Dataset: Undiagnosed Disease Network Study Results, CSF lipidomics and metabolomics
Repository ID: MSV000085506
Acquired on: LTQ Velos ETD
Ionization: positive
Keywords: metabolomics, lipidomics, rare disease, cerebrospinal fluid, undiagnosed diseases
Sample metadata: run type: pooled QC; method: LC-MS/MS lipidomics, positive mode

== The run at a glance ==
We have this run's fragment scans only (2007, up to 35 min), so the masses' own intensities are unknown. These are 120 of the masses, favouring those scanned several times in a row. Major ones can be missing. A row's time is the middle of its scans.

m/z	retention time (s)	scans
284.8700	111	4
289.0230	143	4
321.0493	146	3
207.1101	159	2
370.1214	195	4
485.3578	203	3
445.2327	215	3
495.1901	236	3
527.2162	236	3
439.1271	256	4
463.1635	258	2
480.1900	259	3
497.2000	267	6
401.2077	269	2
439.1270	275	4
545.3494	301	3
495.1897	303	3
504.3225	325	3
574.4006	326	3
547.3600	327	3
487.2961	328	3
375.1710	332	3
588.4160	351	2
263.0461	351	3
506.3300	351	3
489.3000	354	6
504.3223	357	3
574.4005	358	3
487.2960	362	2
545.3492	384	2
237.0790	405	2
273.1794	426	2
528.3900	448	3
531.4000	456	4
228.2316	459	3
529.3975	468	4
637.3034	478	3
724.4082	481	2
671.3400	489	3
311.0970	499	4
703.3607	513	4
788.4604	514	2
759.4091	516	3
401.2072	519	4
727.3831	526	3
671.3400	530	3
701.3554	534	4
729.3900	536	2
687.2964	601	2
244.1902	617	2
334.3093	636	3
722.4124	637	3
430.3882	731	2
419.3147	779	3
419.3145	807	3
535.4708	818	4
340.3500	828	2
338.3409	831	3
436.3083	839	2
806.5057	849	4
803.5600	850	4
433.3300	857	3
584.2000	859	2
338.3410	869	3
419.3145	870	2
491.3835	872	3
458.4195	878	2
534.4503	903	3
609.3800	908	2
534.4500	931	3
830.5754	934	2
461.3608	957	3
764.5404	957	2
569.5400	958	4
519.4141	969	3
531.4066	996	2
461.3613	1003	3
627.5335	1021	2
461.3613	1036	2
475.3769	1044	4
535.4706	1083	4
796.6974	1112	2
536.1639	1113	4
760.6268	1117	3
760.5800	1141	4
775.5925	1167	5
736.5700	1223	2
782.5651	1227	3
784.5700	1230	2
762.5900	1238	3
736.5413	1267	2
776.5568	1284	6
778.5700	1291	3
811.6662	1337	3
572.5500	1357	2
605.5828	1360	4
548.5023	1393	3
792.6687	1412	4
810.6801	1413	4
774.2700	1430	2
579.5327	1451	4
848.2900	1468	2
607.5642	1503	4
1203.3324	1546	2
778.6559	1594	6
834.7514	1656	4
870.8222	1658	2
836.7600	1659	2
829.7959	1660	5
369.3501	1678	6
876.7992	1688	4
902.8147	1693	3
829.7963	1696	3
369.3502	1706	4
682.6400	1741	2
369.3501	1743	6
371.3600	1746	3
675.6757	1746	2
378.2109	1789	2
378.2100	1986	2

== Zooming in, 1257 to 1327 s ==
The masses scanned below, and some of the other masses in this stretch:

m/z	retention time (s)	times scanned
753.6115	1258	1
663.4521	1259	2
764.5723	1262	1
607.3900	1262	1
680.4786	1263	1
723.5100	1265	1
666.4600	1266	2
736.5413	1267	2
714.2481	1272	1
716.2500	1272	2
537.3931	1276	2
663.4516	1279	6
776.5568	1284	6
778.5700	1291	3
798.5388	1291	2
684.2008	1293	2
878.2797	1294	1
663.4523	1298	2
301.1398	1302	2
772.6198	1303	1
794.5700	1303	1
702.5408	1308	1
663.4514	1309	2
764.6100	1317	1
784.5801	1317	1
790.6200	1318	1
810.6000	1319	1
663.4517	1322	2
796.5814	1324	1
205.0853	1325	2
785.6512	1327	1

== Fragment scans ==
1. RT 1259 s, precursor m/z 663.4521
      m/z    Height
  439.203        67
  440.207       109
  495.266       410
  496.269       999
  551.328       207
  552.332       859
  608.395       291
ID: Likely Tris(2,4-di-tert-butylphenyl)phosphate, CC(C)(C)c1ccc(OP(=O)(Oc2ccc(C(C)(C)C)cc2C(C)(C)C)Oc2ccc(C(C)(C)C)cc2C(C)(C)C)c(C(C)(C)C)c1 (C42H63O4P, [M+H]+).

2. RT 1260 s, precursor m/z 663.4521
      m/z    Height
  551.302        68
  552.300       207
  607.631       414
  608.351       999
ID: Composition C42H64O4P+; not identified further. A better scan would help confirm this. Some main peaks are unassigned, so the spectrum may be mixed.

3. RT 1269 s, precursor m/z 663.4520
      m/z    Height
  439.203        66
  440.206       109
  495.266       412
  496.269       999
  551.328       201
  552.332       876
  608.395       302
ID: Likely Tris(2,4-di-tert-butylphenyl)phosphate, CC(C)(C)c1ccc(OP(=O)(Oc2ccc(C(C)(C)C)cc2C(C)(C)C)Oc2ccc(C(C)(C)C)cc2C(C)(C)C)c(C(C)(C)C)c1 (C42H63O4P, [M+H]+).

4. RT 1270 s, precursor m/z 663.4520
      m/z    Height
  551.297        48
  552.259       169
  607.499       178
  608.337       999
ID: Composition C42H64O4P+; not identified further. A better scan would help confirm this. Some main peaks are unassigned, so the spectrum may be mixed.

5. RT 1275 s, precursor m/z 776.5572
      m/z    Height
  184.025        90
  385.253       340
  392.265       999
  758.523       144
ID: Ion formula probably C45H79NO7P+. A better scan would help confirm this.

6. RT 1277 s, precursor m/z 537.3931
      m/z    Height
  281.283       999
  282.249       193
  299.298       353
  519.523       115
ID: Ion formula probably C35H53O4+.
Peak formulas, by exact mass: 281.283 = C19H37O+

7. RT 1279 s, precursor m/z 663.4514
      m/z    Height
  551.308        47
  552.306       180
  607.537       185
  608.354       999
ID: Composition C42H64O4P+; not identified further. A better scan would help confirm this. Some main peaks are unassigned, so the spectrum may be mixed.

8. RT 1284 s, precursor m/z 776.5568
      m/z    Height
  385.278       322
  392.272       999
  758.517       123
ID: Likely the lipid PE 40:5 (C45H80NO8P, [M+H-H2O]+). A better scan would help confirm this.

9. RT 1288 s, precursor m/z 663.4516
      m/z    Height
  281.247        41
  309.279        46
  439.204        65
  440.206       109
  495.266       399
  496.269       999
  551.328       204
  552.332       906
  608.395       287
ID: Likely Tris(2,4-di-tert-butylphenyl)phosphate, CC(C)(C)c1ccc(OP(=O)(Oc2ccc(C(C)(C)C)cc2C(C)(C)C)Oc2ccc(C(C)(C)C)cc2C(C)(C)C)c(C(C)(C)C)c1 (C42H63O4P, [M+H]+).

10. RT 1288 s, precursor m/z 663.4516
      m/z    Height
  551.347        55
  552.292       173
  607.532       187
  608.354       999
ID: Composition C42H64O4P+; not identified further. A better scan would help confirm this. Some main peaks are unassigned, so the spectrum may be mixed.

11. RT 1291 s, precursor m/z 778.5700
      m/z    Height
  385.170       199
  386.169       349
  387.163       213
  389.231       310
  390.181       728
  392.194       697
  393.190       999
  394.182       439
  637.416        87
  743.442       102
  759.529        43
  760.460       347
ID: Ion formula probably C45H81NO7P+. A better scan would help confirm this.

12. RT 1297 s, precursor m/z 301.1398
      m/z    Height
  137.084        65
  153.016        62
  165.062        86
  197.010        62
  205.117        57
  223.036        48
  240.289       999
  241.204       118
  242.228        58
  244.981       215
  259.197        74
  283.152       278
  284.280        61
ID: Composition C16H22NaO4+; not identified further. This ion alone may not settle the call.

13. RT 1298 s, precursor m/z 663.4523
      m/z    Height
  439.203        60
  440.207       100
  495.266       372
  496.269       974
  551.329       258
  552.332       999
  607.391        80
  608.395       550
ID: Likely Tris(2,4-di-tert-butylphenyl)phosphate, CC(C)(C)c1ccc(OP(=O)(Oc2ccc(C(C)(C)C)cc2C(C)(C)C)Oc2ccc(C(C)(C)C)cc2C(C)(C)C)c(C(C)(C)C)c1 (C42H63O4P, [M+H]+).

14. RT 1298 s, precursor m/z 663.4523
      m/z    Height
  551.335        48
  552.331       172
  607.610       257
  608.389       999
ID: Composition C42H64O4P+; not identified further. A better scan would help confirm this. Some main peaks are unassigned, so the spectrum may be mixed.

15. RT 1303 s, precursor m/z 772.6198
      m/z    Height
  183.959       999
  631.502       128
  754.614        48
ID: Ion formula probably C44H87NO7P+. A better scan would help confirm this. Some main peaks are unassigned, so the spectrum may be mixed.

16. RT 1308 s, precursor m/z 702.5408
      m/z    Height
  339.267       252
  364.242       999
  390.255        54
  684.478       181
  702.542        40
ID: Composition C39H77NO7P+; not identified further. A better scan would help confirm this.

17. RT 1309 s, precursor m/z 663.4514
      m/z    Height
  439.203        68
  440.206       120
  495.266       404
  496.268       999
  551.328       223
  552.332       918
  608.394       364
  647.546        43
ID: Likely Tris(2,4-di-tert-butylphenyl)phosphate, CC(C)(C)c1ccc(OP(=O)(Oc2ccc(C(C)(C)C)cc2C(C)(C)C)Oc2ccc(C(C)(C)C)cc2C(C)(C)C)c(C(C)(C)C)c1 (C42H63O4P, [M+H]+).

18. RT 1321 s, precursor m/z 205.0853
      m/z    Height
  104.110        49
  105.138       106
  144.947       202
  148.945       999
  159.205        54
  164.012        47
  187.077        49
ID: Ion formula probably C12H13O3+. A better scan would help confirm this. Some main peaks are unassigned, so the spectrum may be mixed.

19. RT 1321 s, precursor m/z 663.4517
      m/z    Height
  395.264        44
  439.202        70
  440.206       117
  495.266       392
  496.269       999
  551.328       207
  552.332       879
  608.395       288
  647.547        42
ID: Likely Tris(2,4-di-tert-butylphenyl)phosphate, CC(C)(C)c1ccc(OP(=O)(Oc2ccc(C(C)(C)C)cc2C(C)(C)C)Oc2ccc(C(C)(C)C)cc2C(C)(C)C)c(C(C)(C)C)c1 (C42H63O4P, [M+H]+).

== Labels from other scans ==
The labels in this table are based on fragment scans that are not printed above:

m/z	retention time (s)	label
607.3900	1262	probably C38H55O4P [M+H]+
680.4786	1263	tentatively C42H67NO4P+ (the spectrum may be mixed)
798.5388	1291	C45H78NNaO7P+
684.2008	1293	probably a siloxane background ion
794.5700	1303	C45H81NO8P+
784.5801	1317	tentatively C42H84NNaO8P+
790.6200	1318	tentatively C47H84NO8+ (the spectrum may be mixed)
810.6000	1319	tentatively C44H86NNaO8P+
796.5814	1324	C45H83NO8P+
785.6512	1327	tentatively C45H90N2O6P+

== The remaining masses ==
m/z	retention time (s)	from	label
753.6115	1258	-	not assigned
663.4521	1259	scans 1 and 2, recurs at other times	likely Tris(2,4-di-tert-butylphenyl)phosphate, C42H63O4P [M+H]+, usually a lab contaminant (perhaps background, or a peak's tail)
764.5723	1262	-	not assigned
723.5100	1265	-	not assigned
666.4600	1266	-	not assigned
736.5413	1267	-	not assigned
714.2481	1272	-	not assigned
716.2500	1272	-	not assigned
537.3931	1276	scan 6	tentatively C35H53O4+
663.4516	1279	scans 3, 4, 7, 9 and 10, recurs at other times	likely Tris(2,4-di-tert-butylphenyl)phosphate, C42H63O4P [M+H]+, usually a lab contaminant (perhaps background, or a peak's tail)
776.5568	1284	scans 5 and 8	likely PE 40:5, C45H80NO8P [M+H-H2O]+
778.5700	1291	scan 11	tentatively C45H81NO7P+
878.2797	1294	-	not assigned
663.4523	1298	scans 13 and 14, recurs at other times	likely Tris(2,4-di-tert-butylphenyl)phosphate, C42H63O4P [M+H]+, usually a lab contaminant (perhaps background, or a peak's tail)
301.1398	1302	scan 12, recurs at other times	probably C16H22NaO4+ (perhaps background, or a peak's tail)
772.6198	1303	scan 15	tentatively C44H87NO7P+ (the spectrum may be mixed)
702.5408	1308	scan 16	probably C39H77NO7P+
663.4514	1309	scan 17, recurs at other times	likely Tris(2,4-di-tert-butylphenyl)phosphate, C42H63O4P [M+H]+, usually a lab contaminant (perhaps background, or a peak's tail)
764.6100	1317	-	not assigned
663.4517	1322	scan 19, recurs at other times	likely Tris(2,4-di-tert-butylphenyl)phosphate, C42H63O4P [M+H]+, usually a lab contaminant (perhaps background, or a peak's tail)
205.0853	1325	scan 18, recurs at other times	tentatively C12H13O3+ (the spectrum may be mixed) (perhaps background, or a peak's tail)